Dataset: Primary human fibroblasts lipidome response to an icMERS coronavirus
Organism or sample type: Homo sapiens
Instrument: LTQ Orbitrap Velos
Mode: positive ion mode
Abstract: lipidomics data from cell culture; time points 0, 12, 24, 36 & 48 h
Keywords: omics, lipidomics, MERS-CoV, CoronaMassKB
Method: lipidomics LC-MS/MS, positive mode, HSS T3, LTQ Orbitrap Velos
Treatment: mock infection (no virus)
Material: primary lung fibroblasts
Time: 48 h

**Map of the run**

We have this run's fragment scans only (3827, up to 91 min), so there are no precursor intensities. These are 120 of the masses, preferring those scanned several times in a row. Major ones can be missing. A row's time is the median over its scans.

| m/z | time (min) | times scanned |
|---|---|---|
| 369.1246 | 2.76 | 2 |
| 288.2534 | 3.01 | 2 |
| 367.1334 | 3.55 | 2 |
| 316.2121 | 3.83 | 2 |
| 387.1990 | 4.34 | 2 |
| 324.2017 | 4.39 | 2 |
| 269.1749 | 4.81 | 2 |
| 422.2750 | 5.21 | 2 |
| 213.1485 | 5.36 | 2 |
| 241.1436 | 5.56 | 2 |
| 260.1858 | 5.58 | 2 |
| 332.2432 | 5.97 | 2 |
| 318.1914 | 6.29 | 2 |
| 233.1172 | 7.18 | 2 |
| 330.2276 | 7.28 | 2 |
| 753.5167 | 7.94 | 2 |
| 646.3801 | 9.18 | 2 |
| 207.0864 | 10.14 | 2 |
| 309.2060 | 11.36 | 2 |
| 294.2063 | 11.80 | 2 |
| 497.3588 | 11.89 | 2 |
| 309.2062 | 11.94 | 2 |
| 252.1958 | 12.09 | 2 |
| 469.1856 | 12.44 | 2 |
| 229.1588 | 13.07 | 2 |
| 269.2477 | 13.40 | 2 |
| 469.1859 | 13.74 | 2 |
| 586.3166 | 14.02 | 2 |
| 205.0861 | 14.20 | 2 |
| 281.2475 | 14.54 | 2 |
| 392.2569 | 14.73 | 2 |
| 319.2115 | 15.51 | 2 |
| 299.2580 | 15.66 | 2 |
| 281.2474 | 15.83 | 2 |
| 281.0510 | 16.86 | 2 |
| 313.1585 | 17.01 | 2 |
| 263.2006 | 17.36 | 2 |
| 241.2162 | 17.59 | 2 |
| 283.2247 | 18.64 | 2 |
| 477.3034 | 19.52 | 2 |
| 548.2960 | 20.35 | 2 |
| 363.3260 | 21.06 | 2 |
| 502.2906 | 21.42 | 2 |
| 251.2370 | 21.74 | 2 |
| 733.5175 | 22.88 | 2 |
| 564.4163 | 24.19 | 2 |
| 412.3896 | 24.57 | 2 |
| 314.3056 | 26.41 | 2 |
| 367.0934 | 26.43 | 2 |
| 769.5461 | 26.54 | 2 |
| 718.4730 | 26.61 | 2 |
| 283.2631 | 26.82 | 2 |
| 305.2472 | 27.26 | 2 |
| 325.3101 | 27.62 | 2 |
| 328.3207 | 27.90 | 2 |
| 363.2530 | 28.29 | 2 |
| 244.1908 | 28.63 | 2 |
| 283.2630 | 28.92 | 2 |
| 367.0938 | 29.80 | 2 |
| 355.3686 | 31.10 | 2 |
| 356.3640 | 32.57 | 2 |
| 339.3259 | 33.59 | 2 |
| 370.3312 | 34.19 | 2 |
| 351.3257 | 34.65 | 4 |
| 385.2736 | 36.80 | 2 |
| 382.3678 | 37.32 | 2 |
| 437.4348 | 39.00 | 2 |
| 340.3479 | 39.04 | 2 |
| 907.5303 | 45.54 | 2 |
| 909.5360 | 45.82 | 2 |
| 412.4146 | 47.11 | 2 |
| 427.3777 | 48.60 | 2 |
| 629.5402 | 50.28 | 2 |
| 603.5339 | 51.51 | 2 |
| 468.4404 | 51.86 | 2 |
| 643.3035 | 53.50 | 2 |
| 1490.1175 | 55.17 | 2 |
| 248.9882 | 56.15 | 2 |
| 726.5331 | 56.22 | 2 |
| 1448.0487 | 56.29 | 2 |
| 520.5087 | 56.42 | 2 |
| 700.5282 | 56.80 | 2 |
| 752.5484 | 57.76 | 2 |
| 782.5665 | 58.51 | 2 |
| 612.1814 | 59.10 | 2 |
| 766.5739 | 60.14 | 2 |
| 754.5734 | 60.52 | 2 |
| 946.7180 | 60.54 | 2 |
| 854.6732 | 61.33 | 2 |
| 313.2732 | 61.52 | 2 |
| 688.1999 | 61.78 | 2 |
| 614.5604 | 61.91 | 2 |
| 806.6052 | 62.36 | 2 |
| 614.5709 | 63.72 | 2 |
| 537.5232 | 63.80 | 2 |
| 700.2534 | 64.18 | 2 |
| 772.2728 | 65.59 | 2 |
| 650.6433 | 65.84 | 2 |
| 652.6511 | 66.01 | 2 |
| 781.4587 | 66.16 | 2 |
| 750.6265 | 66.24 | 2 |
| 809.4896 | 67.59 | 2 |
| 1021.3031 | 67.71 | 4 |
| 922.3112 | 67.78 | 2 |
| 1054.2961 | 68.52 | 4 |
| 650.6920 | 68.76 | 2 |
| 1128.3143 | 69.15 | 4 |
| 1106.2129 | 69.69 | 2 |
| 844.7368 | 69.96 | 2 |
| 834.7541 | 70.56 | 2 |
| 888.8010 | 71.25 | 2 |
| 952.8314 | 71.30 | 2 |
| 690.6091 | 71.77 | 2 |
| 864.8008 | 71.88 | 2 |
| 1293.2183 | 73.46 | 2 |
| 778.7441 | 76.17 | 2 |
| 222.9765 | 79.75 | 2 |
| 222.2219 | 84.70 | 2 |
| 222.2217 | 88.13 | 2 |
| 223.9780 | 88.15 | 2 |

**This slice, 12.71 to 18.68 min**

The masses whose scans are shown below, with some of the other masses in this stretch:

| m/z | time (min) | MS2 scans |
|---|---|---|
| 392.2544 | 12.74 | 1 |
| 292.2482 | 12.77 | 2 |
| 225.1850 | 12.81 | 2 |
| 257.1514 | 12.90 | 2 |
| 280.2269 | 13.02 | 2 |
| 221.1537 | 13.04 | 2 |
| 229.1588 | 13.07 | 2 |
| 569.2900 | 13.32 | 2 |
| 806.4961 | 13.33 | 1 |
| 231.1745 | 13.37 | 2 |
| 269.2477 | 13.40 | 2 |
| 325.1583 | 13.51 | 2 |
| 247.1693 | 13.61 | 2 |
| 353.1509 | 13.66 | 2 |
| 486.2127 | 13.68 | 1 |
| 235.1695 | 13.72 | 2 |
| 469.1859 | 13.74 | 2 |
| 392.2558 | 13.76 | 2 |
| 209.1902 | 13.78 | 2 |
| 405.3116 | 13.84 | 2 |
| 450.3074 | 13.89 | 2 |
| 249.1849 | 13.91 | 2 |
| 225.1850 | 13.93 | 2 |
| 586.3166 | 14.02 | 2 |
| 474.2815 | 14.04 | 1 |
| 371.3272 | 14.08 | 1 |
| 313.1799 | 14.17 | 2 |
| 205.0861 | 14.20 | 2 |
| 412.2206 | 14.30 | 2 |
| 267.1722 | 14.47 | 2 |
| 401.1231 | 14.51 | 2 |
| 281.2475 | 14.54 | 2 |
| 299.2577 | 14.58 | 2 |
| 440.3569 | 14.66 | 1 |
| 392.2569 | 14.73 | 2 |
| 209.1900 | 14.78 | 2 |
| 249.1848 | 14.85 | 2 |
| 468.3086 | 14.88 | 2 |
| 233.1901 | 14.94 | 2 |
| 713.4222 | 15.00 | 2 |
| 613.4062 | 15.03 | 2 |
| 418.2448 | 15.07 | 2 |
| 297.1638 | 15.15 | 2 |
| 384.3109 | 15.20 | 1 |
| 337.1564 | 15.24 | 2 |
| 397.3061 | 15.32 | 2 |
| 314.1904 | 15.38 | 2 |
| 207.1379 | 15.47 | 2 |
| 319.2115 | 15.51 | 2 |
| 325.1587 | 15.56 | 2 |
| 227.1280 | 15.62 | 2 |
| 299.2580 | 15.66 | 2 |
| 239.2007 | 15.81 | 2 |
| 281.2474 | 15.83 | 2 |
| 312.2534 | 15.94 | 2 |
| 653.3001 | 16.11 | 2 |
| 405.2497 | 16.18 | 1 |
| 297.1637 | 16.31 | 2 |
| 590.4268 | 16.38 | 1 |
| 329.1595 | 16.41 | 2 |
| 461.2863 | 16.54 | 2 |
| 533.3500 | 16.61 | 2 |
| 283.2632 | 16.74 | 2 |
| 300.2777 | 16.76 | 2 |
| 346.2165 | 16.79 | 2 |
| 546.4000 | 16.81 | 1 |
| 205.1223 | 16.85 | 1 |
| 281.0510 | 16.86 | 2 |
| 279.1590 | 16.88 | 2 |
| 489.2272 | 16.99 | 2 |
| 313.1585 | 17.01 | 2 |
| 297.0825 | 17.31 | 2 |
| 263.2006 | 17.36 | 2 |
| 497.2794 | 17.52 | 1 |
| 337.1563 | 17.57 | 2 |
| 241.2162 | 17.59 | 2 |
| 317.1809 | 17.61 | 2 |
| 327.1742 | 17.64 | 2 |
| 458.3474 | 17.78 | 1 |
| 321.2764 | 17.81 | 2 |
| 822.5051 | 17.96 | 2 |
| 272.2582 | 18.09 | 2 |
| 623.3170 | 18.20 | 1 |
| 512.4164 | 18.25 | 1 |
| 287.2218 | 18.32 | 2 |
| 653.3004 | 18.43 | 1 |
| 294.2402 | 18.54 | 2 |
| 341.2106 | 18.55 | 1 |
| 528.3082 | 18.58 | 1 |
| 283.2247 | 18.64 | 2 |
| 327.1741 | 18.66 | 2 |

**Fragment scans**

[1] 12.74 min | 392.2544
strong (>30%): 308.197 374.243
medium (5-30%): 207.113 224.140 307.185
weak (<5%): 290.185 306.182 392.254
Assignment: C21H34N3O4+; most likely C21H33N3O4 as [M+H]+. No structure assigned. Class: Benzene and substituted derivatives.
Assigned peaks:
- 207.113 = C11H15N2O2+
- 224.140 = C11H18N3O2+
- 308.197 = C16H26N3O3+ (C5H8O lost)
- 374.243 = C21H32N3O3+ (H2O lost)
- 392.254 = C21H34N3O4+ (precursor)
Candidates for C21H33N3O4 [M+H]+, with the chance of each:
- 4% CC(C)(C)C(=O)Nc1cc(NC(=O)C(C)(C)C)c(O)c(NC(=O)C(C)(C)C)c1 (in silico)
- 4% CC(C)CC(=O)Nc1cc(NC(=O)CC(C)C)c(O)c(NC(=O)CC(C)C)c1 (in silico)
- 3% CCCCC(=O)Nc1cc(NC(=O)CCCC)c(O)c(NC(=O)CCCC)c1 (in silico)
- 89% none of these

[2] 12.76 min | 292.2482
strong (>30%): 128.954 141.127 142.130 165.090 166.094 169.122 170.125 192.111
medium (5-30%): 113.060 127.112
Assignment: No formula scored well. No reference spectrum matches.

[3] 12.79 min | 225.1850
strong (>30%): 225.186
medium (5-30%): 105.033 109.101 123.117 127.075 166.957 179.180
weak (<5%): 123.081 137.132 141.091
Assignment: C14H25O2+; most likely C14H24O2 as [M+H]+. No structure assigned.
Assigned peaks:
- 109.101 = C8H13+
- 123.081 = C8H11O+
- 123.117 = C9H15+
- 127.075 = C7H11O2+ (C7H14 lost)
- 137.132 = C10H17+ (C4H8O2 lost)
- 141.091 = C8H13O2+ (C6H12 lost)
- 179.180 = C13H23+ (CH2O2 lost)
- 225.186 = C14H25O2+ (precursor)

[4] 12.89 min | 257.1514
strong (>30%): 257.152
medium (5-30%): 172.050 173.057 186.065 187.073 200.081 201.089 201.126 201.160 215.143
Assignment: C15H22NaO2+; most likely C15H22O2 as [M+Na]+. No structure assigned. This ion alone may not settle the call.
Assigned peaks:
- 172.050 = C9H9NaO2+•
- 173.057 = C9H10NaO2+ (C6H12 lost)
- 186.065 = C10H11NaO2+•
- 187.073 = C10H12NaO2+ (C5H10 lost)
- 200.081 = C11H13NaO2+•
- 201.089 = C11H14NaO2+ (C4H8 lost)
- 201.126 = C14H17O+
- 215.143 = C15H19O+
- 257.152 = C15H22NaO2+ (precursor)

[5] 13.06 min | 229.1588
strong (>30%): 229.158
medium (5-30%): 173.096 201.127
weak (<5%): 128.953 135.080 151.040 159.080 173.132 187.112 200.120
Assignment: The ion is C16H21O+.
Assigned peaks:
- 135.080 = C9H11O+ (C7H10 lost)
- 159.080 = C11H11O+ (C5H10 lost)
- 173.096 = C12H13O+ (C4H8 lost)
- 173.132 = C13H17+ (C3H4O lost)
- 187.112 = C13H15O+ (C3H6 lost)
- 200.120 = C14H16O+•
- 201.127 = C14H17O+ (C2H4 lost)
- 229.158 = C16H21O+ (precursor)

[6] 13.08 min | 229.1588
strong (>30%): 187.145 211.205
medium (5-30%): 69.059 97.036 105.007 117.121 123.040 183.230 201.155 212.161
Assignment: The ion is C16H21O+. A better scan would help confirm this. Some main peaks are unassigned, so the spectrum may be mixed.

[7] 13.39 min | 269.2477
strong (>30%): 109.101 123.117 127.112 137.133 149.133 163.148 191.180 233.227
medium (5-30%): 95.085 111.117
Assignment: The ion is C17H33O2+.
Assigned peaks:
- 95.085 = C7H11+
- 109.101 = C8H13+
- 111.117 = C8H15+
- 123.117 = C9H15+
- 127.112 = C8H15O+
- 137.133 = C10H17+
- 191.180 = C14H23+
- 233.227 = C17H29+ (2 H2O lost)

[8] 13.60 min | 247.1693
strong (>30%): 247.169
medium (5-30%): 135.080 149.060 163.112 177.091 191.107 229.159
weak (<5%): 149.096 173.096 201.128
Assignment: C16H23O2+; most likely C16H22O2 as [M+H]+. No structure assigned.
Assigned peaks:
- 135.080 = C9H11O+
- 149.060 = C9H9O2+ (C7H14 lost)
- 149.096 = C10H13O+ (C6H10O lost)
- 163.112 = C11H15O+ (C5H8O lost)
- 173.096 = C12H13O+ (C4H10O lost)
- 177.091 = C11H13O2+ (C5H10 lost)
- 191.107 = C12H15O2+ (C4H8 lost)
- 201.128 = C14H17O+ (C2H6O lost)
- 229.159 = C16H21O+ (H2O lost)
- 247.169 = C16H23O2+ (precursor)

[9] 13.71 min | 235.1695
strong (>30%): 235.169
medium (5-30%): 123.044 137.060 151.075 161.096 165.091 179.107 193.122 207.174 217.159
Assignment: The ion is C15H23O2+.
Assigned peaks:
- 123.044 = C7H7O2+
- 137.060 = C8H9O2+ (C7H14 lost)
- 151.075 = C9H11O2+ (C6H12 lost)
- 161.096 = C11H13O+ (C4H10O lost)
- 165.091 = C10H13O2+ (C5H10 lost)
- 179.107 = C11H15O2+ (C4H8 lost)
- 193.122 = C12H17O2+ (C3H6 lost)
- 207.174 = C14H23O+ (CO lost)
- 217.159 = C15H21O+ (H2O lost)
- 235.169 = C15H23O2+ (precursor)

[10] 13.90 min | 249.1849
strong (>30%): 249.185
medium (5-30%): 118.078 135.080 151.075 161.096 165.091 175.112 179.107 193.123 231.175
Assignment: The ion is C16H25O2+.
Assigned peaks:
- 118.078 = C9H10+•
- 135.080 = C9H11O+
- 151.075 = C9H11O2+ (C7H14 lost)
- 161.096 = C11H13O+ (C5H12O lost)
- 165.091 = C10H13O2+ (C6H12 lost)
- 175.112 = C12H15O+ (C4H10O lost)
- 179.107 = C11H15O2+ (C5H10 lost)
- 193.123 = C12H17O2+ (C4H8 lost)
- 231.175 = C16H23O+ (H2O lost)
- 249.185 = C16H25O2+ (precursor)

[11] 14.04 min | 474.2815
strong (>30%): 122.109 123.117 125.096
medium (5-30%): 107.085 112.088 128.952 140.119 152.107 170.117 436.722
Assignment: Small ions: 152.107 C9H14NO+, 125.096 C8H13O+, 123.117 C9H15+, 107.085 C8H11+. Candidate ion formulas, none certain: C20H45NO9P+ 0.23. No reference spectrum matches.

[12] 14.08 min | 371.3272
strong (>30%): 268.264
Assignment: The ion is C21H43N2O3+.
Assigned peaks:
- 268.264 = C17H34NO+

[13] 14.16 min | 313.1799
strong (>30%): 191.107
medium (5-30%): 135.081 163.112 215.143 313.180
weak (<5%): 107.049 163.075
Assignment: The ion is C20H25O3+.
Assigned peaks:
- 107.049 = C7H7O+
- 135.081 = C9H11O+
- 163.112 = C11H15O+
- 191.107 = C12H15O2+
- 215.143 = C15H19O+ (C5H6O2 lost)
- 313.180 = C20H25O3+ (precursor)

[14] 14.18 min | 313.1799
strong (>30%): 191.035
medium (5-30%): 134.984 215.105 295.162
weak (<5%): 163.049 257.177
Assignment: The ion is C20H25O3+. A better scan would help confirm this. Some main peaks are unassigned, so the spectrum may be mixed.

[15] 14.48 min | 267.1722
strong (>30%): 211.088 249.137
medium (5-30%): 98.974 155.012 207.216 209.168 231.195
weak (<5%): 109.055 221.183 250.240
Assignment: The ion is C12H28O4P+. A better scan would help confirm this. Some main peaks are unassigned, so the spectrum may be mixed.

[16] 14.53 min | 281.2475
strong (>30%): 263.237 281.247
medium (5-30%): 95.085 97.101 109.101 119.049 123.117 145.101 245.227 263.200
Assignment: The ion is C18H33O2+.
Assigned peaks:
- 95.085 = C7H11+
- 97.101 = C7H13+
- 109.101 = C8H13+
- 123.117 = C9H15+
- 145.101 = C11H13+
- 245.227 = C18H29+ (2 H2O lost)
- 263.237 = C18H31O+ (H2O lost)
- 281.247 = C18H33O2+ (precursor)

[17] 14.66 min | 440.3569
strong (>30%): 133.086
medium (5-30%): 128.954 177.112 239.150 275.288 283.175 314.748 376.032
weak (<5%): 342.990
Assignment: C22H50NO7+; most likely C22H46O7 as [M+NH4]+. No structure assigned. Class: Organooxygen compounds.
Assigned peaks:
- 133.086 = C6H13O3+
- 177.112 = C8H17O4+
- 283.175 = C12H27O7+
Candidates for C22H46O7 [M+NH4]+, with the chance of each:
- 48% CCCCCCCCCCOCCOCCOCCOCCOCCOCCO
- 5% CC(C)CCCCCCCOCCOCCOCCOCCOCCOCCO
- 47% none of these

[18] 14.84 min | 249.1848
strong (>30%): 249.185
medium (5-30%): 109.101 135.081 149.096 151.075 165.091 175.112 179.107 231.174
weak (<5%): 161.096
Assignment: C16H25O2+; most likely C16H24O2 as [M+H]+. No structure assigned.
Assigned peaks:
- 109.101 = C8H13+
- 135.081 = C9H11O+
- 149.096 = C10H13O+
- 151.075 = C9H11O2+ (C7H14 lost)
- 161.096 = C11H13O+ (C5H12O lost)
- 165.091 = C10H13O2+ (C6H12 lost)
- 175.112 = C12H15O+ (C4H10O lost)
- 179.107 = C11H15O2+ (C5H10 lost)
- 231.174 = C16H23O+ (H2O lost)
- 249.185 = C16H25O2+ (precursor)

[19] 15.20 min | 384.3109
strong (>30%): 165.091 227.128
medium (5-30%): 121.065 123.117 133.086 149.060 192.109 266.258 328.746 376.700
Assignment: C22H42NO4+; most likely C22H38O4 as [M+NH4]+. No structure assigned. Class: Benzene and substituted derivatives.
Assigned peaks:
- 121.065 = C8H9O+
- 123.117 = C9H15+
- 149.060 = C9H9O2+
- 165.091 = C10H13O2+
- 227.128 = C12H19O4+

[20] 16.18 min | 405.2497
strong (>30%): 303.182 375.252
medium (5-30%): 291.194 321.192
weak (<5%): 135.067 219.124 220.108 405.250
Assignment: Candidate ion formulas, none certain: C21H33N4O4+ 0.32. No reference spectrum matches.

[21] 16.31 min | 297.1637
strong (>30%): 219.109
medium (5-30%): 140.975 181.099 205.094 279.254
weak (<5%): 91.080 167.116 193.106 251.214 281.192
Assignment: The ion is C23H21+. A better scan would help confirm this. Some main peaks are unassigned, so the spectrum may be mixed.

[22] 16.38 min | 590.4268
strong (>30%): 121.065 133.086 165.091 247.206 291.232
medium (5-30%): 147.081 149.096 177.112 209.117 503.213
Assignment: Tentatively CCCCCCCCCc1ccc(OCCOCCOCCOCCOCCOCCOCCOCCO)cc1 or a related isomer (C31H56O9, [M+NH4]+).
Assigned peaks:
- 121.065 = C8H9O+
- 147.081 = C10H11O+
- 149.096 = C10H13O+
- 165.091 = C10H13O2+
- 209.117 = C12H17O3+
- 247.206 = C17H27O+
- 291.232 = C19H31O2+
Candidates for C31H56O9 [M+NH4]+, with the chance of each:
- 32% CCCCCCCCCc1ccc(OCCOCCOCCOCCOCCOCCOCCOCCO)cc1
- 6% CCCCCCC(C)(C)c1ccc(OCCOCCOCCOCCOCCOCCOCCOCCO)cc1
- 4% CCC(C)CCC(CC)c1ccc(OCCOCCOCCOCCOCCOCCOCCOCCO)cc1
- 4% CCCCC(CCCC)c1ccc(OCCOCCOCCOCCOCCOCCOCCOCCO)cc1
- 3% CCCCCC(C)(CC)c1ccc(OCCOCCOCCOCCOCCOCCOCCOCCO)cc1
- 51% none of these

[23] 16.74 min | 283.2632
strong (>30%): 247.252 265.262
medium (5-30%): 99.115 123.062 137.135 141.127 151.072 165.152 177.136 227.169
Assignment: The ion is C18H35O2+. A better scan would help confirm this. Some main peaks are unassigned, so the spectrum may be mixed.

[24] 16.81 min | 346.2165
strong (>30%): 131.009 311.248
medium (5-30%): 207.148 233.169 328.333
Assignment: Best ion formula, uncertain: C24H28NO+. A better scan would help confirm this. Some main peaks are unassigned, so the spectrum may be mixed.

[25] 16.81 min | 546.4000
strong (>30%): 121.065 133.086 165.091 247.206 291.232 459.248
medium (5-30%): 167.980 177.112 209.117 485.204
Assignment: Tentatively CCCCCCCCCc1ccc(OCCOCCOCCOCCOCCOCCOCCO)cc1 or a related isomer (C29H52O8, [M+NH4]+).
Assigned peaks:
- 121.065 = C8H9O+
- 165.091 = C10H13O2+
- 209.117 = C12H17O3+
- 247.206 = C17H27O+
- 291.232 = C19H31O2+
Candidates for C29H52O8 [M+NH4]+, with the chance of each:
- 21% CCCCCCCCCc1ccc(OCCOCCOCCOCCOCCOCCOCCO)cc1
- 17% CCCCCCC(C)(C)c1ccc(OCCOCCOCCOCCOCCOCCOCCO)cc1
- 62% none of these

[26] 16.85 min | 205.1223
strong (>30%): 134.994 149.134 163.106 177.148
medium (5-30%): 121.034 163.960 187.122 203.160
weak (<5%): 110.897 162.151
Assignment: The ion is C13H17O2+. A better scan would help confirm this. Some main peaks are unassigned, so the spectrum may be mixed.

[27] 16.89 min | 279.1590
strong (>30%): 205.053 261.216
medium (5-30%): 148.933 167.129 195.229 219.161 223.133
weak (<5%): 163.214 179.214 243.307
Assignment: The ion is C16H23O4+. A better scan would help confirm this. Some main peaks are unassigned, so the spectrum may be mixed.

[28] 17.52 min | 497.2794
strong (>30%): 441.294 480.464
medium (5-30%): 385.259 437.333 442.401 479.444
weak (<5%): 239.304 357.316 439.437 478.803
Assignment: Best ion formula, uncertain: C28H43NaO4P+. This ion alone may not settle the call.

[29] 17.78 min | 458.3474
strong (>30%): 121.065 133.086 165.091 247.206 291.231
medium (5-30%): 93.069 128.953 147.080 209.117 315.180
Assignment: Tentatively CCCCCCC(C)(C)c1ccc(OCCOCCOCCOCCOCCO)cc1 or a related isomer (C25H44O6, [M+NH4]+). Class: Benzene and substituted derivatives.
Assigned peaks:
- 93.069 = C7H9+
- 121.065 = C8H9O+
- 147.080 = C10H11O+
- 165.091 = C10H13O2+
- 209.117 = C12H17O3+
- 247.206 = C17H27O+
- 315.180 = C16H27O6+
Candidates for C25H44O6 [M+NH4]+, with the chance of each:
- 43% CCCCCCC(C)(C)c1ccc(OCCOCCOCCOCCOCCO)cc1
- 11% CCCCCCCCCc1ccc(OCCOCCOCCOCCOCCO)cc1
- 4% CCCCCC(C)(CC)c1ccc(OCCOCCOCCOCCOCCO)cc1
- 4% CCC(C)CCC(CC)c1ccc(OCCOCCOCCOCCOCCO)cc1
- 38% none of these

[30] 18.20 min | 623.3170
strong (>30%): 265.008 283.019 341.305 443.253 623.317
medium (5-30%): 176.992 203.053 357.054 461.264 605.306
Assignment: [M+Na]+ of LPI 18:0, C27H53O12P.
Assigned peaks:
- 176.992 = C3H7NaO5P+
- 203.053 = C6H12NaO6+
- 265.008 = C6H11NaO8P+
- 283.019 = C6H13NaO9P+
- 341.305 = C21H41O3+
- 357.054 = C9H19NaO11P+
- 443.253 = C21H41NaO6P+
- 461.264 = C21H43NaO7P+
- 605.306 = C27H51NaO11P+ (H2O lost)
- 623.317 = C27H53NaO12P+ (precursor)

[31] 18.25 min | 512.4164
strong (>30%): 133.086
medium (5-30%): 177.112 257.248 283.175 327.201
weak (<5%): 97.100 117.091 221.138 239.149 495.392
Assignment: Tentatively Dodecylheptaglycol, CCCCCCCCCCCCOCCOCCOCCOCCOCCOCCOCCO or a related isomer (C26H54O8, [M+NH4]+). Class: Organooxygen compounds.
Assigned peaks:
- 117.091 = C6H13O2+
- 133.086 = C6H13O3+
- 177.112 = C8H17O4+
- 257.248 = C16H33O2+
- 283.175 = C12H27O7+
- 327.201 = C14H31O8+
Candidates for C26H54O8 [M+NH4]+, with the chance of each:
- 36% Dodecylheptaglycol, CCCCCCCCCCCCOCCOCCOCCOCCOCCOCCOCCO
- 64% none of these

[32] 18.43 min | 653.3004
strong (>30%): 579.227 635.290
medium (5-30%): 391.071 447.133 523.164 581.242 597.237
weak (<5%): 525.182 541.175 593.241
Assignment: Formula only (level 4): C29H48O16, [M+H]+.
Assigned peaks:
- 391.071 = C11H19O15+
- 447.133 = C15H27O15+
- 523.164 = C21H31O15+
- 579.227 = C25H39O15+ (C4H10O lost)
- 581.242 = C25H41O15+ (C4H8O lost)
- 597.237 = C25H41O16+ (C4H8 lost)
- 635.290 = C29H47O15+ (H2O lost)

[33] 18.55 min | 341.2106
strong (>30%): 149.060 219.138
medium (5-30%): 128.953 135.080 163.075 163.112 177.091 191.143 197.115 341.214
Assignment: The ion is C22H29O3+.
Assigned peaks:
- 135.080 = C9H11O+
- 149.060 = C9H9O2+
- 163.075 = C10H11O2+
- 163.112 = C11H15O+
- 177.091 = C11H13O2+
- 191.143 = C13H19O+
- 219.138 = C14H19O2+
- 341.214 = C22H29O3+ (precursor)

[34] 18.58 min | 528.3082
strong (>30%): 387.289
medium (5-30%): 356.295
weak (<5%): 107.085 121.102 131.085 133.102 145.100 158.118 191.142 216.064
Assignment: Fragments are those of a lysophosphatidylethanolamine. Mass fits LPE 22:5, C27H46NO7P, as [M+H]+. Double-bond position and branching are not determined.
Assigned peaks:
- 107.085 = C8H11+
- 131.085 = C10H11+
- 158.118 = C8H16NO2+
- 191.142 = C13H19O+
- 356.295 = C24H38NO+
- 387.289 = C25H39O3+

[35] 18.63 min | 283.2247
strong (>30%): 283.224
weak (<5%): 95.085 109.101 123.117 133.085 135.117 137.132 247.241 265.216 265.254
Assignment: Small ions: 137.132 C10H17+, 123.117 C9H15+, 109.101 C8H13+, 95.085 C7H11+. No formula scored well. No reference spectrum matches.

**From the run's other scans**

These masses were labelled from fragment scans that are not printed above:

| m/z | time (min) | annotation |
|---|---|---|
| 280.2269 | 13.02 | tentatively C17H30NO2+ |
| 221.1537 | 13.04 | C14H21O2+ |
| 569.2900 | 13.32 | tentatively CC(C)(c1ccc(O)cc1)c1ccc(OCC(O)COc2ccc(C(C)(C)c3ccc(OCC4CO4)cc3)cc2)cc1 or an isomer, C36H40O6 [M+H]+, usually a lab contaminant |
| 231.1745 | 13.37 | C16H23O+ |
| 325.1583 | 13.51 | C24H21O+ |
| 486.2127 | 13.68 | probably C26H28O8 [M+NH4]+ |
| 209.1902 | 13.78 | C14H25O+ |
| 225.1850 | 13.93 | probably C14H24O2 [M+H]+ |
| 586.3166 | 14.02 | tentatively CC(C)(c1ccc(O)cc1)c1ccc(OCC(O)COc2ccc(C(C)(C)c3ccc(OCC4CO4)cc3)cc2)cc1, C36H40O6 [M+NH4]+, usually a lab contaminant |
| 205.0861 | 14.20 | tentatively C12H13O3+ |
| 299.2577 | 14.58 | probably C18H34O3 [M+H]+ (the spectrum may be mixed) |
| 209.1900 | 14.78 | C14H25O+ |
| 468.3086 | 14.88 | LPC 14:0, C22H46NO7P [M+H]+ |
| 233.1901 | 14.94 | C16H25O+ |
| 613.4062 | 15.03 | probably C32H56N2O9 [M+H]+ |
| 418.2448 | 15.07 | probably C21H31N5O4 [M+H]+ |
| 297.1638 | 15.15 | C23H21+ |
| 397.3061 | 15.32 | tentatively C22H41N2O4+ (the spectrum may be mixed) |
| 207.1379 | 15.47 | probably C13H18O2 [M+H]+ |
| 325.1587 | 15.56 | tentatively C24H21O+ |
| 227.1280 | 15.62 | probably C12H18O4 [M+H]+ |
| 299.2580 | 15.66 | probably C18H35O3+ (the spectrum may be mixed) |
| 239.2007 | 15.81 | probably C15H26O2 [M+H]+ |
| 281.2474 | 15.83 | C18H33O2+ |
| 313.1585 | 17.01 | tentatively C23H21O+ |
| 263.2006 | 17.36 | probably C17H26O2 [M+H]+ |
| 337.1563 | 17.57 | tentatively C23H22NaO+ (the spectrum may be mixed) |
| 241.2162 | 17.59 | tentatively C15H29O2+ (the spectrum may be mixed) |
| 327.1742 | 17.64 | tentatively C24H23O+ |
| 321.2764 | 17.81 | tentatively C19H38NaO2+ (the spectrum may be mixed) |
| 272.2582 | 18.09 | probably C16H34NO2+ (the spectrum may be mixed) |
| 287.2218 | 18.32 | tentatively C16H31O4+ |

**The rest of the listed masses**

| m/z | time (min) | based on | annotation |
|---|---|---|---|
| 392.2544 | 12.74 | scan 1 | probably C21H33N3O4 [M+H]+ |
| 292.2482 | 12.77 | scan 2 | unassigned |
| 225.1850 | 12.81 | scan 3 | probably C14H24O2 [M+H]+ |
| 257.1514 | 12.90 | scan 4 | probably C15H22O2 [M+Na]+ |
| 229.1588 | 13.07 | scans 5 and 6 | C16H21O+ |
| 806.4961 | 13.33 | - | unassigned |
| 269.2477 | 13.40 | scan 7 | C17H33O2+ |
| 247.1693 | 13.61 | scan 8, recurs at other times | probably C16H22O2 [M+H]+ (perhaps background, or a peak's tail) |
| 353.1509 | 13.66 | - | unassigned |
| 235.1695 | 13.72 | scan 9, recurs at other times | C15H23O2+ (perhaps background, or a peak's tail) |
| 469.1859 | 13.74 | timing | probably [M+H]+ of the molecule that gives 486.2127 (C26H28O8) |
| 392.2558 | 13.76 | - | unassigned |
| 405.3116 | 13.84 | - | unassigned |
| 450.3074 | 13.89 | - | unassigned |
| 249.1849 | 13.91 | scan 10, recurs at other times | C16H25O2+ (perhaps background, or a peak's tail) |
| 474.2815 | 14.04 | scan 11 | unassigned |
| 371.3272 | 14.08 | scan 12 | C21H43N2O3+ |
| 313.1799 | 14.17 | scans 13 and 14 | C20H25O3+ |
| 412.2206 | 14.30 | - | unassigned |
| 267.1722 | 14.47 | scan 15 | probably C12H28O4P+ (the spectrum may be mixed) |
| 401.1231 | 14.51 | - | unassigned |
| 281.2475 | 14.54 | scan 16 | C18H33O2+ |
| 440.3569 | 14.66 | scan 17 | probably C22H46O7 [M+NH4]+ |
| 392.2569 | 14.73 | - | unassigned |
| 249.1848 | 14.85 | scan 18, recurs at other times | probably C16H24O2 [M+H]+ (perhaps background, or a peak's tail) |
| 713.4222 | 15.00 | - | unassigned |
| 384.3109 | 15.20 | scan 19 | probably C22H38O4 [M+NH4]+ |
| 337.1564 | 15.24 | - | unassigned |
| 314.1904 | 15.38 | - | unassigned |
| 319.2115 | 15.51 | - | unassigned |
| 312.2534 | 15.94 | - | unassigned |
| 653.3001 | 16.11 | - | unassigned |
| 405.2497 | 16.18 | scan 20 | unassigned |
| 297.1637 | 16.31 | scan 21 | probably C23H21+ (the spectrum may be mixed) |
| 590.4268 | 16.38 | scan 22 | tentatively CCCCCCCCCc1ccc(OCCOCCOCCOCCOCCOCCOCCOCCO)cc1 or an isomer, C31H56O9 [M+NH4]+, usually a lab contaminant |
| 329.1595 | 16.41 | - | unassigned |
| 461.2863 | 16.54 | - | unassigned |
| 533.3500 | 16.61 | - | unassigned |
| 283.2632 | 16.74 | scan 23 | probably C18H35O2+ (the spectrum may be mixed) |
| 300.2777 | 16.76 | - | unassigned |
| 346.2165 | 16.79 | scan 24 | tentatively C24H28NO+ (the spectrum may be mixed) |
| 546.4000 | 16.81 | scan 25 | tentatively CCCCCCCCCc1ccc(OCCOCCOCCOCCOCCOCCOCCO)cc1 or an isomer, C29H52O8 [M+NH4]+, usually a lab contaminant |
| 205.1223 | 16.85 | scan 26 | probably C13H17O2+ (the spectrum may be mixed) |
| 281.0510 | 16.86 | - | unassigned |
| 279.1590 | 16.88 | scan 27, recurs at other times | probably C16H23O4+ (the spectrum may be mixed) (perhaps background, or a peak's tail) |
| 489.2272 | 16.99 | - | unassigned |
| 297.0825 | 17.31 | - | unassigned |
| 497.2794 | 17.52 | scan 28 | tentatively C28H43NaO4P+ |
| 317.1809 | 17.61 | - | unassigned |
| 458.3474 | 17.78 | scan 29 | tentatively CCCCCCC(C)(C)c1ccc(OCCOCCOCCOCCOCCO)cc1 or an isomer, C25H44O6 [M+NH4]+, usually a lab contaminant |
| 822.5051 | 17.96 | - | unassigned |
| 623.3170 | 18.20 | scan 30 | LPI 18:0, C27H53O12P [M+Na]+ |
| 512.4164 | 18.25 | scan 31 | tentatively Dodecylheptaglycol or an isomer, C26H54O8 [M+NH4]+, usually a lab contaminant |
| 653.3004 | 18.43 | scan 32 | probably C29H48O16 [M+H]+ |
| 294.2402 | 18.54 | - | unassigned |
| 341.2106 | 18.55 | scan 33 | C22H29O3+ |
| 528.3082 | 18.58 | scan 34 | LPE 22:5, C27H46NO7P [M+H]+ |
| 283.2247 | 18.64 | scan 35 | unassigned |
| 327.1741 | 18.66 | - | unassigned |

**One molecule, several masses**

- At 13.68 min, 2 masses probably come from one molecule, C26H28O8: 486.2127 [M+NH4]+ and 469.1859 [M+H]+.